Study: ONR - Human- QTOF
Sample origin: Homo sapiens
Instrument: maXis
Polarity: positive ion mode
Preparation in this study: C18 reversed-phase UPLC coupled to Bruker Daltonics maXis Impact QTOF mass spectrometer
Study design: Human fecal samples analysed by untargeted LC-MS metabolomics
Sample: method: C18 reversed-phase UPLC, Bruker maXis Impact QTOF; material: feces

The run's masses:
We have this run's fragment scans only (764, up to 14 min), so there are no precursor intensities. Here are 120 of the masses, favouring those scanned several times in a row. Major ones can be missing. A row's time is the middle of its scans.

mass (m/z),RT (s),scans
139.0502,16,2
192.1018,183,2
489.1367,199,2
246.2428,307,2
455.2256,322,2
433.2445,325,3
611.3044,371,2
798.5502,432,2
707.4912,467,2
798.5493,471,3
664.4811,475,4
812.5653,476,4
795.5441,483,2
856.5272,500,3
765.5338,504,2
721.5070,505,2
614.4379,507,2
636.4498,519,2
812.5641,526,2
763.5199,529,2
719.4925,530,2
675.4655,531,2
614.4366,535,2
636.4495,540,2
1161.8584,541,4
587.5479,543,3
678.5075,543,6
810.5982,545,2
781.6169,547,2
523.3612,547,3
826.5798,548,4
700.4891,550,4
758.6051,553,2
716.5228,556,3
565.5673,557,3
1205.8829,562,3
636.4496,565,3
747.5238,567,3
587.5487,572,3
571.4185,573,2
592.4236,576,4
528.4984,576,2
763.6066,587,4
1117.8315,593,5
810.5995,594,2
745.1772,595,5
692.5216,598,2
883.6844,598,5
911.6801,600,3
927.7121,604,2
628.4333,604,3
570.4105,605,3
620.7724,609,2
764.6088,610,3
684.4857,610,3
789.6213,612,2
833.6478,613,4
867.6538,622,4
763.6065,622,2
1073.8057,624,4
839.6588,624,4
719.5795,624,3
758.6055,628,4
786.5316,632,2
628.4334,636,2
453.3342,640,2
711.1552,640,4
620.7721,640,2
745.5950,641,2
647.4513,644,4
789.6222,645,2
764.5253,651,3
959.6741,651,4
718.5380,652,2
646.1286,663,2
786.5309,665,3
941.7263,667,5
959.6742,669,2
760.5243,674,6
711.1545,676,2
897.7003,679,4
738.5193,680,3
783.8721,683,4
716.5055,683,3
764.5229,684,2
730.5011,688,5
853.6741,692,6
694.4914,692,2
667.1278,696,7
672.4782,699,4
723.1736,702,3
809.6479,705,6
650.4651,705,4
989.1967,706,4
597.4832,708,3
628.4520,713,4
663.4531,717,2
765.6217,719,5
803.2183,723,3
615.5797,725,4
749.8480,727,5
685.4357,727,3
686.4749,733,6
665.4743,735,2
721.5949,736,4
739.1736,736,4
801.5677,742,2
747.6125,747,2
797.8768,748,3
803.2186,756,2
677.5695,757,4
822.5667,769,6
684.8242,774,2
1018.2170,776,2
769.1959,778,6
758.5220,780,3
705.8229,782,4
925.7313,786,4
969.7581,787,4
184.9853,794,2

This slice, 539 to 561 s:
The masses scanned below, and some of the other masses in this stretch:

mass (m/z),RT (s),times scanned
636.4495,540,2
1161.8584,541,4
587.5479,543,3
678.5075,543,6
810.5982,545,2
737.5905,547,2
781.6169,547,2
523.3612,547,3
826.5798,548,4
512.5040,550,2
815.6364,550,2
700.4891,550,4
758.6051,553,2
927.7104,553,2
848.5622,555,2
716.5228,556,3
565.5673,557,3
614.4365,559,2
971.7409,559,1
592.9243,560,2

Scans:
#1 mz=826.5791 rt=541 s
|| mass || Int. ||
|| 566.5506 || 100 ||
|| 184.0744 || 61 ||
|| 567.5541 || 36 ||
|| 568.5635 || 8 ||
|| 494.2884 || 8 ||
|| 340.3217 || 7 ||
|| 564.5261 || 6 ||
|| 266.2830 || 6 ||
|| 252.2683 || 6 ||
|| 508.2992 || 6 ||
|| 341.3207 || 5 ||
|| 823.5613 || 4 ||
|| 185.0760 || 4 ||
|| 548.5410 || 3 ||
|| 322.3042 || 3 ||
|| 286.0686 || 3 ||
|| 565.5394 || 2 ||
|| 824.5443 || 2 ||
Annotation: Ion C42H85NO12P+, likely [M+H]+ of C42H84NO12P; structure open. Likely class: Sphingolipids.
Annotated peaks: 568.5635: C36H74NO3+; 566.5506: C36H72NO3+; 494.2884: C23H45NO8P+; 341.3207: C25H41+; 340.3217: C21H42NO2+; 266.2830: C18H36N+; 252.2683: C17H34N+

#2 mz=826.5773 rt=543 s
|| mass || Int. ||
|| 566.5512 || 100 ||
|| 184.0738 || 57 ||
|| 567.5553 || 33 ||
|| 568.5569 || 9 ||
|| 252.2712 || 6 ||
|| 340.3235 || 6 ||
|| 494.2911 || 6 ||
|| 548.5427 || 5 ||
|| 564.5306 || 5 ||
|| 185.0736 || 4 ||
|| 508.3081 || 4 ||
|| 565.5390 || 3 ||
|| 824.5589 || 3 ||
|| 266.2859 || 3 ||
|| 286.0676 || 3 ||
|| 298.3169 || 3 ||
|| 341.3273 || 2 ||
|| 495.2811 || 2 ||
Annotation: Probably PI-Cer 36:0;O3, C42H84NO12P, as [M+H]+.
Annotated peaks: 566.5512: C36H72NO3+; 548.5427: C36H70NO2+; 494.2911: C23H45NO8P+; 340.3235: C21H42NO2+; 184.0738: C5H15NO4P+

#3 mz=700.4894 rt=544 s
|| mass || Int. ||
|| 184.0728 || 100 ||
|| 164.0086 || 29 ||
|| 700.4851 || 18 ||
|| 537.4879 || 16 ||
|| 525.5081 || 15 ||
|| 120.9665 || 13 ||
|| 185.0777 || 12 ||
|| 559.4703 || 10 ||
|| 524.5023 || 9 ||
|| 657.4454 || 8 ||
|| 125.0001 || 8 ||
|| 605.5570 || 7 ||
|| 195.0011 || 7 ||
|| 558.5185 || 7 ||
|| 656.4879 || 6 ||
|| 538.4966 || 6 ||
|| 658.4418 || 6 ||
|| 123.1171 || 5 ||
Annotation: Best ion formula, uncertain: C36H72NNaO8P+. Likely class: Glycerophospholipids.
Annotated peaks: 700.4851: C36H72NNaO8P+ precursor; 658.4418: C33H66NNaO8P+ (C3H6 lost); 657.4454: C34H67NaO8P+ (C2H5N lost); 559.4703: C34H64NaO4+ (C2H8NO4P lost); 524.5023: C33H66NO3+ (C3H6NaO5P lost); 164.0086: C2H8NNaO4P+; 123.1171: C9H15+

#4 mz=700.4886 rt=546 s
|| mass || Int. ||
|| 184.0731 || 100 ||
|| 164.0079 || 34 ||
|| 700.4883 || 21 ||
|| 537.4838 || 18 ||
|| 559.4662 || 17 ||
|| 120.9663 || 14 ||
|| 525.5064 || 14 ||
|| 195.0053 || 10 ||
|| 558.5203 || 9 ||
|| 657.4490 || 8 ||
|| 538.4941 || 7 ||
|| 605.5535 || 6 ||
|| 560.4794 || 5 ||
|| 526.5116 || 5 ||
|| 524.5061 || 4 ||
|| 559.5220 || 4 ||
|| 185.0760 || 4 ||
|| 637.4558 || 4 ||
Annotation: Best ion formula, uncertain: C36H72NNaO8P+. Likely class: Glycerophospholipids.
Annotated peaks: 700.4883: C36H72NNaO8P+ precursor; 657.4490: C34H67NaO8P+ (C2H5N lost); 560.4794: C32H67NO4P+ (C4H5NaO4 lost); 559.4662: C34H64NaO4+ (C2H8NO4P lost); 558.5203: C35H69NNaO2+ (CH3O6P lost); 524.5061: C33H66NO3+ (C3H6NaO5P lost); 164.0079: C2H8NNaO4P+

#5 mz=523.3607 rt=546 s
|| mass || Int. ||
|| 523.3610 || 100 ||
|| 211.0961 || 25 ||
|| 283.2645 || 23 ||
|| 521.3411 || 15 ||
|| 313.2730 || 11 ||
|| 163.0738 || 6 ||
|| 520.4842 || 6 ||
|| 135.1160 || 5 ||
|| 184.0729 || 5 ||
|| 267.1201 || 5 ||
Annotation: Best ion formula, uncertain: C28H52NaO7+.
Annotated peaks: 523.3610: C28H52NaO7+ precursor; 313.2730: C19H37O3+; 283.2645: C18H35O2+; 267.1201: C12H20NaO5+; 211.0961: C11H15O4+; 163.0738: C8H12NaO2+; 135.1160: C10H15+

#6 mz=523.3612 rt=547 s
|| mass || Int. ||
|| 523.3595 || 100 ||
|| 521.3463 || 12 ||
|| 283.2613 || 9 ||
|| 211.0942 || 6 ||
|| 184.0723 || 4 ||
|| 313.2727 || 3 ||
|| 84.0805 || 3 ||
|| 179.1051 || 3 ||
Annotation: By mass alone: 84.0805 C5H10N+. Formula: undetermined. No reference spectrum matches.

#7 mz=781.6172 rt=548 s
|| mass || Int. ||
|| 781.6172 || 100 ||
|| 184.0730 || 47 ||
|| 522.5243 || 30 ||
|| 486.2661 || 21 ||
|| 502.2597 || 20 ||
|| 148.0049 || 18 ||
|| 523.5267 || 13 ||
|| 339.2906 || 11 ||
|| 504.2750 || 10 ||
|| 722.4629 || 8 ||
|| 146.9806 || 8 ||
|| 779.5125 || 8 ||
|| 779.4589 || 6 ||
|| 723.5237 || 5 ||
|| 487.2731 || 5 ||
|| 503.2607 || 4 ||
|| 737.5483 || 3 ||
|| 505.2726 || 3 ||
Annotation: Formula: undetermined. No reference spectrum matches.

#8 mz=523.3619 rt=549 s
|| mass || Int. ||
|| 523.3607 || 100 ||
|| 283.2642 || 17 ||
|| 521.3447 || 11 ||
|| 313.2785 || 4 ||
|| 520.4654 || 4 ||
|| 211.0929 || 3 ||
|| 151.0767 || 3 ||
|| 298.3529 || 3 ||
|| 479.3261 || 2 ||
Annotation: Composition C28H52NaO7+; not identified further. This scan alone may not settle the call.

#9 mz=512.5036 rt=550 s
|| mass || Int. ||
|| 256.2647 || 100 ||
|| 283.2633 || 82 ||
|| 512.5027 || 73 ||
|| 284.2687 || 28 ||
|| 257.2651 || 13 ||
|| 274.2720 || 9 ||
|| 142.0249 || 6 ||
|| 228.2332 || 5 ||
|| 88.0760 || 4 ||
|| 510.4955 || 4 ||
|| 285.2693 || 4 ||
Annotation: Composition C32H66NO3+; not identified further.
Annotated peaks: 283.2633: C18H35O2+; 256.2647: C16H34NO+; 228.2332: C14H30NO+; 88.0760: C4H10NO+

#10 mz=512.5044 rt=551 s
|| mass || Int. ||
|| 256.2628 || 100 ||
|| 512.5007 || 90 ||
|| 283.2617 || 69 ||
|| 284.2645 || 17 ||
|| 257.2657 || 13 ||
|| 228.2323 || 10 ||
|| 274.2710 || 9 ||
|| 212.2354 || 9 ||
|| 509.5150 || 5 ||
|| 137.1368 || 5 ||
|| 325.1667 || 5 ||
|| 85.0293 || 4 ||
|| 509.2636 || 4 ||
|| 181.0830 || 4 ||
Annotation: Candidate ion formulas, none certain: C32H66NO3+, score 0.82. If right, neutral C32H65NO3, [M+H]+. Assuming C32H66NO3+: assigned ions: 283.2617 C18H35O2+, 256.2628 C16H34NO+, 228.2323 C14H30NO+, 85.0293 C4H5O2+. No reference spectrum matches.

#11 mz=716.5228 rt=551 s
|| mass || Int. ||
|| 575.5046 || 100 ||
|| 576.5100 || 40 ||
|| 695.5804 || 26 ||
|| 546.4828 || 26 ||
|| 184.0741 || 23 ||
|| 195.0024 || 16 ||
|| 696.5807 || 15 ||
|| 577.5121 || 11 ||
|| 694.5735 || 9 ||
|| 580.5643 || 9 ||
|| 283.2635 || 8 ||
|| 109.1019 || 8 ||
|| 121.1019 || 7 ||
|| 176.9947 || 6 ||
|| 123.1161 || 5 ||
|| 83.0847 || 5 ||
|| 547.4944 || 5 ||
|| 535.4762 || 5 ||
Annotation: Composition C39H75NO8P+; not identified further.
Annotated peaks: 580.5643: C37H74NO3+ (C2HO5P lost); 575.5046: C37H67O4+ (C2H8NO4P lost); 283.2635: C18H35O2+; 184.0741: C5H15NO4P+; 176.9947: C5H6O5P+; 123.1161: C9H15+; 121.1019: C9H13+; 109.1019: C8H13+; 83.0847: C6H11+

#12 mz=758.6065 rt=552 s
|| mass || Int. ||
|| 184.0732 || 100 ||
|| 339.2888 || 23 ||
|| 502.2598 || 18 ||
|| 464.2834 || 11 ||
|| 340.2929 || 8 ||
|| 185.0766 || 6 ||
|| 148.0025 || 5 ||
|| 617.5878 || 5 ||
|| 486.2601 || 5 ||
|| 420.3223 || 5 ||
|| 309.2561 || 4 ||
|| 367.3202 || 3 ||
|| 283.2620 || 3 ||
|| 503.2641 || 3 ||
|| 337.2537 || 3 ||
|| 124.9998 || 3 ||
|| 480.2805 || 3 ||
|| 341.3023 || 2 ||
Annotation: Composition C43H85NO7P+; not identified further. Likely class: Glycerophospholipids.
Annotated peaks: 617.5878: C41H77O3+ (C2H8NO4P lost); 420.3223: C22H47NO4P+; 339.2888: C21H39O3+; 184.0732: C5H15NO4P+

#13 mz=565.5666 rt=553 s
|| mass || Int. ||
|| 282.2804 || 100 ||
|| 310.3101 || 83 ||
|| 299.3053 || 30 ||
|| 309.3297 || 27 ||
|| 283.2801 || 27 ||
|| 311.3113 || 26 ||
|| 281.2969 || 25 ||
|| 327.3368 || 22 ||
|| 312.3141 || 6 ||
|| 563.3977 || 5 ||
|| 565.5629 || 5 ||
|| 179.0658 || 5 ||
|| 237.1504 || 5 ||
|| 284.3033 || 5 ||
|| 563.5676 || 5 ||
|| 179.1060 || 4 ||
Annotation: Likely N-[2-(hexadecanoylamino)ethyl]octadecanamide, CCCCCCCCCCCCCCCCCC(=O)NCCNC(=O)CCCCCCCCCCCCCCC or a close isomer (C36H72N2O2, [M+H]+).
Annotated peaks: 565.5629: C36H73N2O2+ precursor; 327.3368: C20H43N2O+; 310.3101: C20H40NO+; 299.3053: C18H39N2O+; 282.2804: C18H36NO+; 281.2969: C18H37N2+; 179.1060: C11H15O2+

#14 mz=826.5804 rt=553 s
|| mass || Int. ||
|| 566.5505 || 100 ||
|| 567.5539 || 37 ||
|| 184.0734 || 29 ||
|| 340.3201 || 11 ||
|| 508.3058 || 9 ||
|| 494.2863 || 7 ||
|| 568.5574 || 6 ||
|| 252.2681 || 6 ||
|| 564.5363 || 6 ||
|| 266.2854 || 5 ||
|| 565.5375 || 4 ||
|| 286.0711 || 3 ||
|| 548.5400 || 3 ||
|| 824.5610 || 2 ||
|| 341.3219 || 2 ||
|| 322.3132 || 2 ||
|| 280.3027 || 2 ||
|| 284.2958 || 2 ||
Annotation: Probably PI-Cer 36:0;O3, C42H84NO12P, as [M+H]+.
Annotated peaks: 566.5505: C36H72NO3+; 565.5375: C40H69O+; 564.5363: C36H70NO3+; 508.3058: C24H47NO8P+; 494.2863: C23H45NO8P+; 340.3201: C21H42NO2+; 266.2854: C18H36N+; 252.2681: C17H34N+; 184.0734: C5H15NO4P+

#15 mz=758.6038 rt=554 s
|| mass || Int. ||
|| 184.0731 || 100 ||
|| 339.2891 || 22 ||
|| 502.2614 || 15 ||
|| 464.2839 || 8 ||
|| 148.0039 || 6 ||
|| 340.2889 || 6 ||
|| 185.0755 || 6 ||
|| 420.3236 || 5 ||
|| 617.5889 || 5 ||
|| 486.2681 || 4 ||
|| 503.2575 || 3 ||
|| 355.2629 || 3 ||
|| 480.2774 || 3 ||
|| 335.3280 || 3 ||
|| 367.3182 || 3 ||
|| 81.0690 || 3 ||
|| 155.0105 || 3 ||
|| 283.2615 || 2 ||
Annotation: Composition C43H85NO7P+; not identified further.
Annotated peaks: 617.5889: C41H77O3+ (C2H8NO4P lost); 420.3236: C22H47NO4P+; 339.2891: C21H39O3+; 184.0731: C5H15NO4P+

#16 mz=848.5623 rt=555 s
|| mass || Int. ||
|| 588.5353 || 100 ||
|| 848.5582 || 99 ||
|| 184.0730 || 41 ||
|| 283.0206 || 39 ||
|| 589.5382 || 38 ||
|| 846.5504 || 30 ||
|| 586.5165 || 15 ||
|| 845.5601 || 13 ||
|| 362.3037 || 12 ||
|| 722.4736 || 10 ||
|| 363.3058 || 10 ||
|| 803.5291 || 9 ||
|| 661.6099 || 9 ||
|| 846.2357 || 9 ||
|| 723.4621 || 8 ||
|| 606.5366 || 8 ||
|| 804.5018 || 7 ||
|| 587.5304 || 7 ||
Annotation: Probably PI-Cer 36:0;O3, C42H84NO12P, as [M+Na]+.
Annotated peaks: 848.5582: C42H84NNaO12P+ precursor; 804.5018: C39H76NNaO12P+ (C3H8 lost); 661.6099: C41H82NaO4+ (CH2NO8P lost); 586.5165: C36H69NNaO3+; 363.3058: C27H39+

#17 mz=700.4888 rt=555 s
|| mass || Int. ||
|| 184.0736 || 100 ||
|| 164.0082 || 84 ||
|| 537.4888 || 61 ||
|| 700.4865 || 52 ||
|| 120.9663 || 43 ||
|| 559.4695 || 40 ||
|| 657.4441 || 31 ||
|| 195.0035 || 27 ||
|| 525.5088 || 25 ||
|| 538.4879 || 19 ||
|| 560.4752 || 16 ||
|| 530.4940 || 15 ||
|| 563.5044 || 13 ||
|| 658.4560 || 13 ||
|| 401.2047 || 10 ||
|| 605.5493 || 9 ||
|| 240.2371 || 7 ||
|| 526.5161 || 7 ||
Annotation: Best ion formula, uncertain: C36H72NNaO8P+. Likely class: Glycerophospholipids.
Annotated peaks: 700.4865: C36H72NNaO8P+ precursor; 657.4441: C34H67NaO8P+ (C2H5N lost); 559.4695: C34H64NaO4+ (C2H8NO4P lost); 526.5161: C33H68NO3+ (C3H4NaO5P lost); 401.2047: C18H35NaO6P+; 195.0035: C3H9NaO6P+; 164.0082: C2H8NNaO4P+

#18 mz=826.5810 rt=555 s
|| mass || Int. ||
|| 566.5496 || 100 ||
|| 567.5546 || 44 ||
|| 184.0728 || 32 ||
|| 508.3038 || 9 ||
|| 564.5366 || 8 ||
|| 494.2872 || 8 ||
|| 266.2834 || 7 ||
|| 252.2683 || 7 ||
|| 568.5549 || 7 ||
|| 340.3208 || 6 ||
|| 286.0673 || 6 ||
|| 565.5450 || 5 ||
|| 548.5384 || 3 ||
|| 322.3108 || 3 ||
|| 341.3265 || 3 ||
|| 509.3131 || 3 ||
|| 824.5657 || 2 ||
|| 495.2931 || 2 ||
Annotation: Ion C42H85NO12P+, likely [M+H]+ of C42H84NO12P; structure open.
Annotated peaks: 566.5496: C36H72NO3+; 564.5366: C36H70NO3+; 508.3038: C24H47NO8P+; 494.2872: C23H45NO8P+; 340.3208: C21H42NO2+; 266.2834: C18H36N+; 252.2683: C17H34N+; 184.0728: C5H15NO4P+

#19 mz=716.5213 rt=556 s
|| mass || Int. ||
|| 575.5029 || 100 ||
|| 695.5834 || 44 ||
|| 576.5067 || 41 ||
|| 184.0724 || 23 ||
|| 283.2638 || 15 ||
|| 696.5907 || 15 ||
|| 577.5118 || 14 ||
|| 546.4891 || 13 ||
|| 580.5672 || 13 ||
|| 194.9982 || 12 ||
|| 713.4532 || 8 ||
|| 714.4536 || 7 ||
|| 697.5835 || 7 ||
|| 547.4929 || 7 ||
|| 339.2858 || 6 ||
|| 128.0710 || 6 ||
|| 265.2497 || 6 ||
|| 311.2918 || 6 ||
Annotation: Composition C39H75NO8P+; not identified further.
Annotated peaks: 580.5672: C37H74NO3+ (C2HO5P lost); 575.5029: C37H67O4+ (C2H8NO4P lost); 546.4891: C35H64NO3+ (C4H11O5P lost); 283.2638: C18H35O2+; 184.0724: C5H15NO4P+; 128.0710: C6H10NO2+

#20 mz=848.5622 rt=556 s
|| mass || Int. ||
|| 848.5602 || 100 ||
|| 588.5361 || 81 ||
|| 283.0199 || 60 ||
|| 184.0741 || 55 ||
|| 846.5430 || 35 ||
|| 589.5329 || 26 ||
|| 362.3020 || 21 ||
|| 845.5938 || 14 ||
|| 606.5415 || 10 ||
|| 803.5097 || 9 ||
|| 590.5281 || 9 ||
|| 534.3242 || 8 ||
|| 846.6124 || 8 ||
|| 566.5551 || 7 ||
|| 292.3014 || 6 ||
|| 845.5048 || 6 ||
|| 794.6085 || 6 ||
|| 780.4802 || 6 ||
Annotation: Probably PI-Cer 36:0;O3, C42H84NO12P, as [M+Na]+.
Annotated peaks: 848.5602: C42H84NNaO12P+ precursor; 803.5097: C40H77NaO12P+ (C2H7N lost); 362.3020: C21H41NNaO2+; 292.3014: C20H38N+

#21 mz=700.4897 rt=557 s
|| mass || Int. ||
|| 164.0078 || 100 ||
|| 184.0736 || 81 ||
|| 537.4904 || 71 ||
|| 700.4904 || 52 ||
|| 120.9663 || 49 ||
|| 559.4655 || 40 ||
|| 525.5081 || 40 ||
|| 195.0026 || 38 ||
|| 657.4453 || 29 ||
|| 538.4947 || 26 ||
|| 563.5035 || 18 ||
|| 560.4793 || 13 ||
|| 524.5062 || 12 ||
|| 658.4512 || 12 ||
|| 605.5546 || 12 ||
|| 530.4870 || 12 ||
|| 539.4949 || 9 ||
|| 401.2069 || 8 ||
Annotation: Best ion formula, uncertain: C36H72NNaO8P+. Likely class: Glycerophospholipids.
Annotated peaks: 700.4904: C36H72NNaO8P+ precursor; 657.4453: C34H67NaO8P+ (C2H5N lost); 563.5035: C34H68NaO4+ (C2H4NO4P lost); 560.4793: C32H67NO4P+ (C4H5NaO4 lost); 537.4904: C34H65O4+ (C2H7NNaO4P lost); 524.5062: C33H66NO3+ (C3H6NaO5P lost); 401.2069: C18H35NaO6P+; 195.0026: C3H9NaO6P+; 164.0078: C2H8NNaO4P+

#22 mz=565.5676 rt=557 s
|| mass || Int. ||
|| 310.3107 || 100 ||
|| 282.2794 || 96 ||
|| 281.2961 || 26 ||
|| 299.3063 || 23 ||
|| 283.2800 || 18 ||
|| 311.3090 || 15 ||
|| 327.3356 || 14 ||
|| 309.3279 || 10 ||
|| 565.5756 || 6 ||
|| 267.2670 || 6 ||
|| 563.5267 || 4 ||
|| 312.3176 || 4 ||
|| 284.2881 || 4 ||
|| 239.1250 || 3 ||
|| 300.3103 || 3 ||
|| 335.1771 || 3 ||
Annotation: Likely N-[2-(hexadecanoylamino)ethyl]octadecanamide, CCCCCCCCCCCCCCCCCC(=O)NCCNC(=O)CCCCCCCCCCCCCCC or a close isomer (C36H72N2O2, [M+H]+). Likely class: Fatty Acyls.
Annotated peaks: 327.3356: C20H43N2O+; 310.3107: C20H40NO+; 309.3279: C20H41N2+; 299.3063: C18H39N2O+; 282.2794: C18H36NO+; 281.2961: C18H37N2+; 267.2670: C18H35O+

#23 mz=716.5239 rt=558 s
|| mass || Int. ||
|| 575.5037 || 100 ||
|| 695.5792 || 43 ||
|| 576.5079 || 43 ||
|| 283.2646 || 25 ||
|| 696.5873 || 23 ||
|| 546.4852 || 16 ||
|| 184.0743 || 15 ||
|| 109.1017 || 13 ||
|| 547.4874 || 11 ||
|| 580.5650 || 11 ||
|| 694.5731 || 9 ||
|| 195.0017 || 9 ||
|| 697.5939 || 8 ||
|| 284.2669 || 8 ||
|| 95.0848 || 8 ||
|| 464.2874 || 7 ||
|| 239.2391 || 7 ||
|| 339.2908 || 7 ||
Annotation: Composition C39H75NO8P+; not identified further. Likely class: Glycerophospholipids.
Annotated peaks: 580.5650: C37H74NO3+ (C2HO5P lost); 575.5037: C37H67O4+ (C2H8NO4P lost); 547.4874: C32H68O4P+ (C7H7NO4 lost); 339.2908: C21H39O3+; 283.2646: C18H35O2+; 184.0743: C5H15NO4P+; 109.1017: C8H13+; 95.0848: C7H11+

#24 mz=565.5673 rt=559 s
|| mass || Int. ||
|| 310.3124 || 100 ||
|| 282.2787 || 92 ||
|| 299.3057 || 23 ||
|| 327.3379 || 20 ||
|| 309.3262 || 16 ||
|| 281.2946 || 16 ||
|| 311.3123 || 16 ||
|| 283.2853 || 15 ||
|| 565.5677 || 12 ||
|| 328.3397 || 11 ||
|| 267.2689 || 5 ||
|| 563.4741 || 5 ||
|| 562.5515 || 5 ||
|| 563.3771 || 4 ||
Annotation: Likely N-[2-(hexadecanoylamino)ethyl]octadecanamide, CCCCCCCCCCCCCCCCCC(=O)NCCNC(=O)CCCCCCCCCCCCCCC or a close isomer (C36H72N2O2, [M+H]+). Likely class: Fatty Acyls.
Annotated peaks: 565.5677: C36H73N2O2+ precursor; 327.3379: C20H43N2O+; 310.3124: C20H40NO+; 309.3262: C20H41N2+; 299.3057: C18H39N2O+; 282.2787: C18H36NO+; 281.2946: C18H37N2+; 267.2689: C18H35O+

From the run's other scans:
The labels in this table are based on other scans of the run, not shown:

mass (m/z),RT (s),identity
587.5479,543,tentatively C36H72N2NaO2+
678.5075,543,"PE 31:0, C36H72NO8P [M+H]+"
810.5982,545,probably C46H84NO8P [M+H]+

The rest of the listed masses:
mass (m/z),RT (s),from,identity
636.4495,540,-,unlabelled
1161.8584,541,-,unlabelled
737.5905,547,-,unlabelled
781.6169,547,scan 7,unlabelled
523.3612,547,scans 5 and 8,tentatively C28H52NaO7+
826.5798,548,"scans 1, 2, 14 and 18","likely PI-Cer 36:0;O3, C42H84NO12P [M+H]+"
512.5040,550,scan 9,C32H66NO3+
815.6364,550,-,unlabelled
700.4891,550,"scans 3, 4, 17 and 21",tentatively C36H72NNaO8P+
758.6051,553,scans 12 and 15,C43H85NO7P+
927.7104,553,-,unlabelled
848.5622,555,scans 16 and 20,"likely PI-Cer 36:0;O3, C42H84NO12P [M+Na]+"
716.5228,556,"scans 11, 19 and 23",C39H75NO8P+
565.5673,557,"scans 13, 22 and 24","likely N-[2-(hexadecanoylamino)ethyl]octadecanamide or an isomer, C36H72N2O2 [M+H]+, usually a lab contaminant"
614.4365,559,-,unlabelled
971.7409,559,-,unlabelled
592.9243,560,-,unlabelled